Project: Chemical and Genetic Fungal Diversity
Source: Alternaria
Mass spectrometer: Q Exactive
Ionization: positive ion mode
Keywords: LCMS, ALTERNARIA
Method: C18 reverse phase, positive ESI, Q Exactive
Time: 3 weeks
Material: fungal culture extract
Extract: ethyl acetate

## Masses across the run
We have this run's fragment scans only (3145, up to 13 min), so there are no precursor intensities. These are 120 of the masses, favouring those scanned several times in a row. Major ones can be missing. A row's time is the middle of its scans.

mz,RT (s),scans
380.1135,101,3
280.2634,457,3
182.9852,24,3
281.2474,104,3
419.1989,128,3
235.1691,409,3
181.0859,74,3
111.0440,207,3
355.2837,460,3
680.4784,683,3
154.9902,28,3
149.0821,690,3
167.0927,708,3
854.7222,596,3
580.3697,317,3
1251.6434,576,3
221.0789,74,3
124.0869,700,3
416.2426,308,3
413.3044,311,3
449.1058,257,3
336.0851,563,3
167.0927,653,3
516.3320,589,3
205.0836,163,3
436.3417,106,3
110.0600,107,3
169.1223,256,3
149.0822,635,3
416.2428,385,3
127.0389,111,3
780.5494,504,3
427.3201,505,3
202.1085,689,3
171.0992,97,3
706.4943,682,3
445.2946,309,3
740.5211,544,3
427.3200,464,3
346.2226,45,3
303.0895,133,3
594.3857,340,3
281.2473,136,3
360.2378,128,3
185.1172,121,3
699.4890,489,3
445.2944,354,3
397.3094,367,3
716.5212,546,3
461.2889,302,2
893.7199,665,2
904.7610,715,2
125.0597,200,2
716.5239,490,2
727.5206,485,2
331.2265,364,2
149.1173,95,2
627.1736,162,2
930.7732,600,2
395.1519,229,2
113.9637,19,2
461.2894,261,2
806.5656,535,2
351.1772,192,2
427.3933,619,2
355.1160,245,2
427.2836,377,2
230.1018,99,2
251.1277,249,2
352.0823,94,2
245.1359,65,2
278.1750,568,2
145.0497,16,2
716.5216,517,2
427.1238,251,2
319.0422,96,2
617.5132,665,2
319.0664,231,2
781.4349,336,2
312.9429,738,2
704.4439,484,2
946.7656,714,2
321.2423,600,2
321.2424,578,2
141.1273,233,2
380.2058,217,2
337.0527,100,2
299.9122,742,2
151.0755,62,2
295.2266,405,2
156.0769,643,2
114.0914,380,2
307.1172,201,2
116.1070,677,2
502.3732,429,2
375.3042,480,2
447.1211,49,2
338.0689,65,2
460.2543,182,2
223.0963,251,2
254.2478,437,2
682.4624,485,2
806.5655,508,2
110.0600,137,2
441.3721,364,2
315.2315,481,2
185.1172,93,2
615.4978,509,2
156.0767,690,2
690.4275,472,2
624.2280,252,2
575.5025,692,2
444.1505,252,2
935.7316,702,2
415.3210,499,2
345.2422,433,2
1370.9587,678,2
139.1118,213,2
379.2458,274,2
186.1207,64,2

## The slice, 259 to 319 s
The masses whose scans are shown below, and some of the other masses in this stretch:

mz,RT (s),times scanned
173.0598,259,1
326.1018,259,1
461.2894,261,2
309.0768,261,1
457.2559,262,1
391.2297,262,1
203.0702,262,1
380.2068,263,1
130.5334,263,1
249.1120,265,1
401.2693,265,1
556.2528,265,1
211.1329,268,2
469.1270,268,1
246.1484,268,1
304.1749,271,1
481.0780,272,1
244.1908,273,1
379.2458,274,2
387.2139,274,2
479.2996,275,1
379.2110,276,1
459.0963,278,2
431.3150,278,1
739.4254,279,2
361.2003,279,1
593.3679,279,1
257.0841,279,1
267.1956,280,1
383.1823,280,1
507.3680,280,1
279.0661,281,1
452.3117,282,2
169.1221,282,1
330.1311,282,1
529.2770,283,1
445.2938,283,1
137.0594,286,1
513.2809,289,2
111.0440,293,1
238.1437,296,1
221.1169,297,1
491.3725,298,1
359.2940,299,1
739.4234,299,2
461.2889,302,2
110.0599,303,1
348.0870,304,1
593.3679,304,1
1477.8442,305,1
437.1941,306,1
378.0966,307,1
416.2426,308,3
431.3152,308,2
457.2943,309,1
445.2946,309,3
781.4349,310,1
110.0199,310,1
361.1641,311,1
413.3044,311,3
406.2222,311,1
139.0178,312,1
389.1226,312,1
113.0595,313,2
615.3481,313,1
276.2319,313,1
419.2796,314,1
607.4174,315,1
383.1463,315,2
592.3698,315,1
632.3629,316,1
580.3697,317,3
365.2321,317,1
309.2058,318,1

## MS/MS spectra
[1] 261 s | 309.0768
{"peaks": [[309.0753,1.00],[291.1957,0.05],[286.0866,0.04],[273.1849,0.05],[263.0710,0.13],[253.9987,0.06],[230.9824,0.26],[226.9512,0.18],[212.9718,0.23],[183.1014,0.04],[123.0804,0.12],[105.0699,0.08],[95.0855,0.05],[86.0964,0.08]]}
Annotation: Precursor loses CH2O2 to 263.0710. By mass alone: 123.0804 C8H11O+, 105.0699 C8H9+, 95.0855 C7H11+, 86.0964 C5H12N+. Possible markers: 86.0964 (leucine or isoleucine immonium).

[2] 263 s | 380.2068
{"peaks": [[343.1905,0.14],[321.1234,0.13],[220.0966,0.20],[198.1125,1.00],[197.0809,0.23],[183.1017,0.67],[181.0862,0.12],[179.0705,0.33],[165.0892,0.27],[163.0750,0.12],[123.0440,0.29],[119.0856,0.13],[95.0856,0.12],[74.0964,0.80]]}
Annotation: Composition C20H30NO6+; not identified further.
Peaks: 220.0966 C12H14NO3+ | 198.1125 C10H16NO3+ | 197.0809 C10H13O4+ | 183.1017 C10H15O3+ | 181.0862 C10H13O3+ | 179.0705 C10H11O3+ | 163.0750 C10H11O2+ | 123.0440 C7H7O2+ | 119.0856 C9H11+ | 95.0856 C7H11+

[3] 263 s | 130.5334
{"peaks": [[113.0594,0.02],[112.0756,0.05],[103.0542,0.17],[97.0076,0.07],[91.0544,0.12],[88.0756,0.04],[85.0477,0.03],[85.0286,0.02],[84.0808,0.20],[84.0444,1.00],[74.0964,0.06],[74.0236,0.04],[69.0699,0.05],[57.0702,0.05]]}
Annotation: Unassigned.

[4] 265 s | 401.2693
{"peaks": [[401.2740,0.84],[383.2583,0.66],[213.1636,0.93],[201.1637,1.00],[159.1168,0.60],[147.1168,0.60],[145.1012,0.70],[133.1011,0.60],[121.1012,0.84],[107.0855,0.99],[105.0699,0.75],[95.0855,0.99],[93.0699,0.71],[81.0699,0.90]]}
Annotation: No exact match. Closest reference: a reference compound, COC(=O)C1(C)CCC2(C)CCC3(C)C(=C2C1)CC(=O)C1C2(C)CCC(O)C(C)(C)C2CCC13C ([M+H]+ 485.3625), shifted by -84.0939 (-C6H12). Formula C25H36O4, [M+H]+. Treat the relationship as a lead only.
Peaks: 213.1636 C16H21+ | 159.1168 C12H15+ | 147.1168 C11H15+ | 145.1012 C11H13+ | 133.1011 C10H13+ | 121.1012 C9H13+ | 107.0855 C8H11+ | 105.0699 C8H9+ | 95.0855 C7H11+ | 93.0699 C7H9+ | 81.0699 C6H9+

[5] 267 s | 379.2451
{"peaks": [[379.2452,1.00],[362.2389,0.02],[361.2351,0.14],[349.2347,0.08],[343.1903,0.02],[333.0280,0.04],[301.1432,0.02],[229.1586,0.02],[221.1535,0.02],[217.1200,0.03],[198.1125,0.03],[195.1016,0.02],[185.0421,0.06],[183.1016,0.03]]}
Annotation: C20H36NaO5+; most likely C20H36O5 as [M+Na]+. No structure assigned.
Peaks: 379.2452 precursor | 361.2351 C20H34NaO4+ | 349.2347 C19H34NaO4+ | 221.1535 C14H21O2+ | 217.1200 C12H18NaO2+ | 195.1016 C11H15O3+ | 185.0421 C6H10NaO5+ | 183.1016 C10H15O3+

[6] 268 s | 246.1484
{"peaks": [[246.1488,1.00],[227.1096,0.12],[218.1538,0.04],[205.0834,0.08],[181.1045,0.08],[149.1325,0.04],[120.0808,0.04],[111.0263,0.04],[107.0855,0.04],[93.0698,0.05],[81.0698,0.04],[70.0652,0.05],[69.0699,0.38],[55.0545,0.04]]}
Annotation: Tentative composition C15H20NO2+.
Peaks: 246.1488 precursor | 218.1538 C14H20NO+ | 149.1325 C11H17+ | 120.0808 C8H10N+ | 107.0855 C8H11+ | 93.0698 C7H9+ | 81.0698 C6H9+ | 70.0652 C4H8N+ | 69.0699 C5H9+ | 55.0545 C4H7+

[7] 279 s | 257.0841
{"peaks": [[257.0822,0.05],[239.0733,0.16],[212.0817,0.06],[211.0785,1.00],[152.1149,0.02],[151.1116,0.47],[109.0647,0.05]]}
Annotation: C12H17O4S+; most likely C12H16O4S as [M+H]+. No structure assigned.
Peaks: 257.0822 precursor | 239.0733 C12H15O3S+ | 211.0785 C11H15O2S+ | 151.1116 C10H15O+ | 109.0647 C7H9O+

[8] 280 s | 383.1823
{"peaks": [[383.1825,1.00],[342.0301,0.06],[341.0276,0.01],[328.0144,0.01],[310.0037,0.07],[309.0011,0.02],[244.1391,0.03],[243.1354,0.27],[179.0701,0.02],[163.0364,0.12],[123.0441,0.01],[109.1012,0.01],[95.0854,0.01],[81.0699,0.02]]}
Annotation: C21H28NaO5+; most likely C21H28O5 as [M+Na]+. No structure assigned.
Peaks: 383.1825 precursor | 243.1354 C14H20NaO2+ | 179.0701 C10H11O3+ | 163.0364 C7H8NaO3+ | 123.0441 C7H7O2+ | 109.1012 C8H13+ | 95.0854 C7H11+ | 81.0699 C6H9+

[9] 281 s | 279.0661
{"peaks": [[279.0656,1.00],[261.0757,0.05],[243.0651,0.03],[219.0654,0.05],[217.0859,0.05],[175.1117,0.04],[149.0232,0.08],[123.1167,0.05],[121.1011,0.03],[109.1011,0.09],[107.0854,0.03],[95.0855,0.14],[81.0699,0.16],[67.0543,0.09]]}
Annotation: Elutes with scan 7, and the two masses fit one molecule, C12H16O4S, as [M+H]+ there and [M+Na]+ here. So this ion is probably C12H16NaO4S+.
Peaks: 279.0656 precursor | 175.1117 C12H15O+ | 149.0232 C8H5O3+ | 123.1167 C9H15+ | 121.1011 C9H13+ | 109.1011 C8H13+ | 107.0854 C8H11+ | 95.0855 C7H11+ | 81.0699 C6H9+ | 67.0543 C5H7+

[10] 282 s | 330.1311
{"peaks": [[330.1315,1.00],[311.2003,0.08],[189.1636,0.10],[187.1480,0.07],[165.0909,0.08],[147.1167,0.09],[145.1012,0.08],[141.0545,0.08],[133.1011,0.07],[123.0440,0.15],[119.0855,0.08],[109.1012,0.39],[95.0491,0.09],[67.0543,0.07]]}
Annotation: Formula candidates: C11H25NO8P+ 0.33. By mass alone: 147.1167 C11H15+, 145.1012 C11H13+, 141.0545 C7H9O3+, 133.1011 C10H13+, 123.0440 C7H7O2+, 119.0855 C9H11+, 109.1012 C8H13+, 95.0491 C6H7O+, 67.0543 C5H7+.

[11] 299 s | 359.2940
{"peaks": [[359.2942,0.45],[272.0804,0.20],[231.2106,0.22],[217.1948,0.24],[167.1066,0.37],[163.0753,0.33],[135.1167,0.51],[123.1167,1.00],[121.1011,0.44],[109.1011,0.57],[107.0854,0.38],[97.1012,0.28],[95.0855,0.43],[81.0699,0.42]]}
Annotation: Composition C24H39O2+; not identified further.
Peaks: 359.2942 precursor | 231.2106 C17H27+ | 217.1948 C16H25+ | 167.1066 C10H15O2+ | 163.0753 C10H11O2+ | 135.1167 C10H15+ | 123.1167 C9H15+ | 121.1011 C9H13+ | 109.1011 C8H13+ | 107.0854 C8H11+ | 97.1012 C7H13+ | 95.0855 C7H11+ | 81.0699 C6H9+

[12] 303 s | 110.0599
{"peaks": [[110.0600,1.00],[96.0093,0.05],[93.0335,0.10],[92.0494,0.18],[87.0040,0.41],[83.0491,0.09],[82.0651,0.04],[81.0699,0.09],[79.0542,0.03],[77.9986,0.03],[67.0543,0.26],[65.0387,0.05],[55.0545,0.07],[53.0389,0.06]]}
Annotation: C6H8NO+; most likely C6H7NO as [M+H]+. No structure assigned.
Peaks: 110.0600 precursor | 93.0335 C6H5O+ | 92.0494 C6H6N+ | 83.0491 C5H7O+ | 82.0651 C5H8N+ | 67.0543 C5H7+ | 65.0387 C5H5+ | 55.0545 C4H7+ | 53.0389 C4H5+
Structure candidates for C6H7NO [M+H]+, most likely first: 2-aminophenol, Nc1ccccc1O, p=0.05 | 2-methyl-4-oxopent-2-enenitrile, CC(=O)C=C(C)C#N, p=0.04 | 3-oxocyclopentanecarbonitrile, N#CC1CCC(=O)C1, p=0.03 | other, p=0.88

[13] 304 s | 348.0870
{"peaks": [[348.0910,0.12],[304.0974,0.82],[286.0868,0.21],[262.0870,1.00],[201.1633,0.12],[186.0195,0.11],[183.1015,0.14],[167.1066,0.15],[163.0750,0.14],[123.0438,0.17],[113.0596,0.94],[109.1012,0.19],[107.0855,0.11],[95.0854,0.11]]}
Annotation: Tentative composition C20H14NO5+. This ion alone may not settle the call.

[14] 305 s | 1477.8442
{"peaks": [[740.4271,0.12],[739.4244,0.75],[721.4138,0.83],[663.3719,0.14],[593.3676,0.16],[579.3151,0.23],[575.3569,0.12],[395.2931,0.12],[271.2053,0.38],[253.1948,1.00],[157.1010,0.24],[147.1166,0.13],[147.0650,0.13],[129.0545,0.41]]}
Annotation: Tentative composition C78H125O26+.
Peaks: 395.2931 C27H39O2+ | 271.2053 C19H27O+ | 253.1948 C19H25+ | 157.1010 C12H13+ | 147.1166 C11H15+ | 147.0650 C6H11O4+ | 129.0545 C6H9O3+

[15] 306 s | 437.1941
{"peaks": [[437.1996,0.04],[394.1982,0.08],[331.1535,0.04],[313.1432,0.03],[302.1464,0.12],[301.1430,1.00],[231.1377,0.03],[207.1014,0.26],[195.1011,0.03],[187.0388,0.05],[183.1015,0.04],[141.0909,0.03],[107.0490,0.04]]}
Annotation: C26H29O6+; most likely C26H28O6 as [M+H]+. No structure assigned.
Peaks: 437.1996 precursor | 331.1535 C19H23O5+ | 301.1430 C18H21O4+ | 207.1014 C12H15O3+ | 187.0388 C11H7O3+ | 183.1015 C10H15O3+ | 107.0490 C7H7O+

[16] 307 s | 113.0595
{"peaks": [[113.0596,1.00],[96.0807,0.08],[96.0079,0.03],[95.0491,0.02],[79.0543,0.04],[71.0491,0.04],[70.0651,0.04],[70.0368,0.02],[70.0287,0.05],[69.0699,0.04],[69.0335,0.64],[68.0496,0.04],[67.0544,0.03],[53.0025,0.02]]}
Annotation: Tentatively (Hydroxyethyl)methacrylate, C=C(C)C(=O)OCCO (C6H10O3, [M+H-H2O]+).
Peaks: 113.0596 precursor | 71.0491 C4H7O+ | 69.0699 C5H9+ | 69.0335 C4H5O+ | 67.0544 C5H7+
Structure candidates for C6H10O3 [M+H-H2O]+, most likely first: (Hydroxyethyl)methacrylate, C=C(C)C(=O)OCCO, p=0.67 | other, p=0.33

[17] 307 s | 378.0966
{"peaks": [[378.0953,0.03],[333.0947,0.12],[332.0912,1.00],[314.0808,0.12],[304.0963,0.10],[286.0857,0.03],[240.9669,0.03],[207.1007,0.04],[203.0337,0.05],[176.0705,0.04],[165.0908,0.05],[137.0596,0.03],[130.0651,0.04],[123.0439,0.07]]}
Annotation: Tentative composition C21H16NO6+.
Peaks: 378.0953 precursor | 332.0912 C20H14NO4+ | 314.0808 C20H12NO3+ | 304.0963 C19H14NO3+ | 203.0337 C11H7O4+ | 130.0651 C9H8N+ | 123.0439 C7H7O2+

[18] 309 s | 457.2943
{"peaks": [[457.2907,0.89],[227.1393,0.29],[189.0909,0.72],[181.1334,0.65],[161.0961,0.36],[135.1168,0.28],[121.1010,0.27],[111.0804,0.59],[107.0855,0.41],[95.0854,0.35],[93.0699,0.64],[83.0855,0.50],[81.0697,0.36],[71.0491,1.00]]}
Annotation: By mass alone: 135.1168 C10H15+, 121.1010 C9H13+, 111.0804 C7H11O+, 107.0855 C8H11+, 95.0854 C7H11+, 93.0699 C7H9+, 83.0855 C6H11+, 81.0697 C6H9+, 71.0491 C4H7O+.

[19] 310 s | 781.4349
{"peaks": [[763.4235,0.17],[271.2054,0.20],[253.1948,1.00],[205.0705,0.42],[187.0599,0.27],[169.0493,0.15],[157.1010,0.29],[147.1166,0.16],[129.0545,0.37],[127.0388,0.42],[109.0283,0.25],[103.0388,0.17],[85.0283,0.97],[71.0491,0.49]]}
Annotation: C41H65O14+; most likely C41H64O14 as [M+H]+. No structure assigned. Class: Steroids and steroid derivatives.
Peaks: 763.4235 C41H63O13+ | 271.2054 C19H27O+ | 253.1948 C19H25+ | 205.0705 C8H13O6+ | 187.0599 C8H11O5+ | 169.0493 C8H9O4+ | 157.1010 C12H13+ | 147.1166 C11H15+ | 129.0545 C6H9O3+ | 127.0388 C6H7O3+ | 109.0283 C6H5O2+ | 103.0388 C4H7O3+ | 85.0283 C4H5O2+ | 71.0491 C4H7O+

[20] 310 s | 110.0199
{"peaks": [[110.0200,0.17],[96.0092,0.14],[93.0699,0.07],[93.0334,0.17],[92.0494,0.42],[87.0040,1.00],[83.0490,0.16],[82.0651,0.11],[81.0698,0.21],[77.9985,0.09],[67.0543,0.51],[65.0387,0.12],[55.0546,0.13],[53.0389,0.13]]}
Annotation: By mass alone: 65.0387 C5H5+.

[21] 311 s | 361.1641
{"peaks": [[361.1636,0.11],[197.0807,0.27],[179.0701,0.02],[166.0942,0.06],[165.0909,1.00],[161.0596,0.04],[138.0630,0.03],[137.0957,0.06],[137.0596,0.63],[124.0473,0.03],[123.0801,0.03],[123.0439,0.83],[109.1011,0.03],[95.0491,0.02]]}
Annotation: C20H25O6+; most likely C20H24O6 as [M+H]+. No structure assigned.
Peaks: 361.1636 precursor | 197.0807 C10H13O4+ | 165.0909 C10H13O2+ | 137.0957 C9H13O+ | 137.0596 C8H9O2+ | 123.0439 C7H7O2+
Structure candidates for C20H24O6 [M+H]+, most likely first: CCCc1c(OCCCCc2cccc(O)c2O)ccc(C(=O)O)c1O, p=0.14 | other, p=0.86

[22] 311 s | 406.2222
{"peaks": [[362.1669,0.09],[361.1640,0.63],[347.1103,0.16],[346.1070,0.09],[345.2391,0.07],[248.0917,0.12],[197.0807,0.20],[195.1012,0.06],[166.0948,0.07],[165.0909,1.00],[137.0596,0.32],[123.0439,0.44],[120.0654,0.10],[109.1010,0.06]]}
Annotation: C22H32NO6+; most likely C22H28O6 as [M+NH4]+. No structure assigned.
Peaks: 361.1640 C20H25O6+ | 248.0917 C13H14NO4+ | 197.0807 C10H13O4+ | 195.1012 C11H15O3+ | 165.0909 C10H13O2+ | 137.0596 C8H9O2+ | 123.0439 C7H7O2+ | 109.1010 C8H13+

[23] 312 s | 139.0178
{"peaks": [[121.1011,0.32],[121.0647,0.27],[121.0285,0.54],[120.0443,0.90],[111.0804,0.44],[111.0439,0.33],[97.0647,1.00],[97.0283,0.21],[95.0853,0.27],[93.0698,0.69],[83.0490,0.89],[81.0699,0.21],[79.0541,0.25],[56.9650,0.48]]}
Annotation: Probably not a sample metabolite as such: calcium adduct ion, CaC4H7N2O+. This scan alone may not settle the call.

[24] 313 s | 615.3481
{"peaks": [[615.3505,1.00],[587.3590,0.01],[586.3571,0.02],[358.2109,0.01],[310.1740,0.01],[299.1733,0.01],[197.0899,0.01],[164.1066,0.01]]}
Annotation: Composition C33H52NaO9+; not identified further. This ion alone may not settle the call.

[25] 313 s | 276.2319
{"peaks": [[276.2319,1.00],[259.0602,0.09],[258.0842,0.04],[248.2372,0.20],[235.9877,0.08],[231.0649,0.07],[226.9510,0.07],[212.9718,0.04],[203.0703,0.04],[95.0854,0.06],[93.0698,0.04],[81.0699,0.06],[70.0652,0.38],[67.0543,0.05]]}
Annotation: Tentative composition C18H30NO+.
Peaks: 276.2319 precursor | 248.2372 C17H30N+ | 95.0854 C7H11+ | 93.0698 C7H9+ | 81.0699 C6H9+ | 70.0652 C4H8N+ | 67.0543 C5H7+

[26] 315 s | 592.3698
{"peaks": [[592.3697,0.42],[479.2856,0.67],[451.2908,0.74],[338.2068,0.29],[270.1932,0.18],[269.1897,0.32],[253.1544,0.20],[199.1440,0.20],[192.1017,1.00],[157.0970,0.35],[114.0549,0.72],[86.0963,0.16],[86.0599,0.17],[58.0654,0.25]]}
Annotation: [M+H]+ of C30H49N5O7; probably Destruxin A4, C=CCC1OC(=O)CCNC(=O)C(C)N(C)C(=O)C(C(C)CC)N(C)C(=O)C(C(C)CC)NC(=O)C2CCCN2C1=O or a near isomer. Class: Peptidomimetics.
Peaks: 592.3697 precursor | 479.2856 C24H39N4O6+ | 451.2908 C23H39N4O5+ | 338.2068 C17H28N3O4+ | 270.1932 C12H24N5O2+ | 269.1897 C19H25O+ | 253.1544 C13H21N2O3+ | 199.1440 C10H19N2O2+ | 192.1017 C11H14NO2+ | 157.0970 C7H13N2O2+ | 114.0549 C5H8NO2+ | 86.0963 C5H12N+ | 86.0599 C4H8NO+ | 58.0654 C3H8N+

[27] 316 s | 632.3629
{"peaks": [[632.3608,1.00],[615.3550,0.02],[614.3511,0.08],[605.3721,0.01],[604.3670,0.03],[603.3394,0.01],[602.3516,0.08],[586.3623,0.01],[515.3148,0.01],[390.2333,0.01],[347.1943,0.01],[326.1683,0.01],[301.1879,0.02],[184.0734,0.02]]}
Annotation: C30H51N5NaO8+; most likely C30H51N5O8 as [M+Na]+. No structure assigned. Class: Peptidomimetics.
Peaks: 632.3608 precursor | 614.3511 C30H49N5NaO7+ | 604.3670 C29H51N5NaO7+ | 602.3516 C29H49N5NaO7+ | 347.1943 C17H28N2NaO4+ | 326.1683 C13H25N3NaO5+

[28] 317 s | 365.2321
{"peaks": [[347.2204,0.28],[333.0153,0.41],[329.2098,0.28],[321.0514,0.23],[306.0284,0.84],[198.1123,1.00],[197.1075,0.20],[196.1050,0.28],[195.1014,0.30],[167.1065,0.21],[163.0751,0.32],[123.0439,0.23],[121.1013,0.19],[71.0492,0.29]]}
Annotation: Tentative composition C21H33O5+.
Peaks: 347.2204 C21H31O4+ | 329.2098 C21H29O3+ | 195.1014 C11H15O3+ | 167.1065 C10H15O2+ | 163.0751 C10H11O2+ | 123.0439 C7H7O2+ | 121.1013 C9H13+ | 71.0492 C4H7O+

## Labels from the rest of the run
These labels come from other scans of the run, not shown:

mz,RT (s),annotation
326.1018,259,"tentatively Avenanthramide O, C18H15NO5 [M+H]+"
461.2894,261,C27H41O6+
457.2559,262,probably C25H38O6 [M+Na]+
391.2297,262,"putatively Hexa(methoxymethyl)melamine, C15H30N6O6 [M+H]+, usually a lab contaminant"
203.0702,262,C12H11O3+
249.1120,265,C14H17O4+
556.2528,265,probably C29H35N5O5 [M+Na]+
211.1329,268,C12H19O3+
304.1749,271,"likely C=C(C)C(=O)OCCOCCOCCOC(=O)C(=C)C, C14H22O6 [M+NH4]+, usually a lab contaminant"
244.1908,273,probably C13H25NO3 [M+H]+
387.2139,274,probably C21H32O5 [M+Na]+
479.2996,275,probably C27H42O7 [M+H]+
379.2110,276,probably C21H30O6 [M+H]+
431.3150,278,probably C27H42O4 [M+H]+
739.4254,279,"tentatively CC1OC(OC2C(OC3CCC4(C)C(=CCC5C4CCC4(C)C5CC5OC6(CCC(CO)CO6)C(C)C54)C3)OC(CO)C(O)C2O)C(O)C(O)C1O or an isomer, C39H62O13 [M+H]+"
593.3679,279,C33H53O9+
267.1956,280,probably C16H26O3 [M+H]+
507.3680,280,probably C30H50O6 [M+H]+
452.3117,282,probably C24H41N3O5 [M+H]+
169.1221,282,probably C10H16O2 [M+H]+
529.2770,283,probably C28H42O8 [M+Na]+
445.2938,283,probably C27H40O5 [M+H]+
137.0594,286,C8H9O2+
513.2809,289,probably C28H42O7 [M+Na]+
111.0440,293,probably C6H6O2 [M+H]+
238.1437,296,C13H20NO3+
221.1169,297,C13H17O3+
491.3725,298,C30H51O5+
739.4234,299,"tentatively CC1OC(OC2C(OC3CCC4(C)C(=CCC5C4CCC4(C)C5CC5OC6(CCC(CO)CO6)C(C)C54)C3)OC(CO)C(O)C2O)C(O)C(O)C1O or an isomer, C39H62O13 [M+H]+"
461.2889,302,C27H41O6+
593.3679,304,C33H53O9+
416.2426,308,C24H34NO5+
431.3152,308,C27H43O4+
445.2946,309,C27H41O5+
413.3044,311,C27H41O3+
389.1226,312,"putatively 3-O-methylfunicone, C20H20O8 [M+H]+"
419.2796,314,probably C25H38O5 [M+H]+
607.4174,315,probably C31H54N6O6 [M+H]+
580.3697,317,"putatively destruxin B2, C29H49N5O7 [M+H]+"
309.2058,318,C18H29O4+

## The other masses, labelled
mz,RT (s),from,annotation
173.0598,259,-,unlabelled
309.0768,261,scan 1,unlabelled
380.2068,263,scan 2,C20H30NO6+
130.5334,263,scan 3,unlabelled
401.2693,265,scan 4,probably C25H36O4 [M+H]+
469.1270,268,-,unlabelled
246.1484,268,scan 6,tentatively C15H20NO2+
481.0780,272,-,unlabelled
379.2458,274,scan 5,probably C20H36O5 [M+Na]+
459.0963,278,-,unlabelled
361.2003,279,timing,probably [M+H]+ of the molecule that gives 383.1823 (C21H28O5)
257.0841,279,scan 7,probably C12H16O4S [M+H]+
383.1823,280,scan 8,probably C21H28O5 [M+Na]+
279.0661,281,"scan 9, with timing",probably [M+Na]+ of the molecule that gives 257.0841 (C12H16O4S)
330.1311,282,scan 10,unlabelled
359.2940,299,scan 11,C24H39O2+
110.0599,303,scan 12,probably C6H7NO [M+H]+
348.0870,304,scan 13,tentatively C20H14NO5+
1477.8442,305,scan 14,tentatively C78H125O26+
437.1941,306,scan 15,probably C26H28O6 [M+H]+
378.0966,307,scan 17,tentatively C21H16NO6+
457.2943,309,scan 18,unlabelled
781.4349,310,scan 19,probably C41H64O14 [M+H]+
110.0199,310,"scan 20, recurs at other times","unlabelled (perhaps background, or a peak's tail)"
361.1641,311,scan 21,probably C20H24O6 [M+H]+
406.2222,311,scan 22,probably C22H28O6 [M+NH4]+
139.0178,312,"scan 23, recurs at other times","probably a calcium adduct ion (perhaps background, or a peak's tail)"
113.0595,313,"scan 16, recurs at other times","tentatively (Hydroxyethyl)methacrylate, C6H10O3 [M+H-H2O]+, usually a lab contaminant (perhaps background, or a peak's tail)"
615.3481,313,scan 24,probably C33H52NaO9+
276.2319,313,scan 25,tentatively C18H30NO+
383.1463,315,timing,probably [M+Na]+ of the molecule that gives 361.1641 (C20H24O6)
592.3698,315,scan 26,"likely Destruxin A4 or an isomer, C30H49N5O7 [M+H]+"
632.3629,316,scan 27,probably C30H51N5O8 [M+Na]+
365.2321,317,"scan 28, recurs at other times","tentatively C21H33O5+ (perhaps background, or a peak's tail)"

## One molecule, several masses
- At 279 s, 2 masses probably come from one molecule, C12H16O4S: 257.0841 [M+H]+ and 279.0661 [M+Na]+.
- At 280 s, 2 masses probably come from one molecule, C21H28O5: 383.1823 [M+Na]+ and 361.2003 [M+H]+.
- At 311 s, 2 masses probably come from one molecule, C20H24O6: 361.1641 [M+H]+ and 383.1463 [M+Na]+.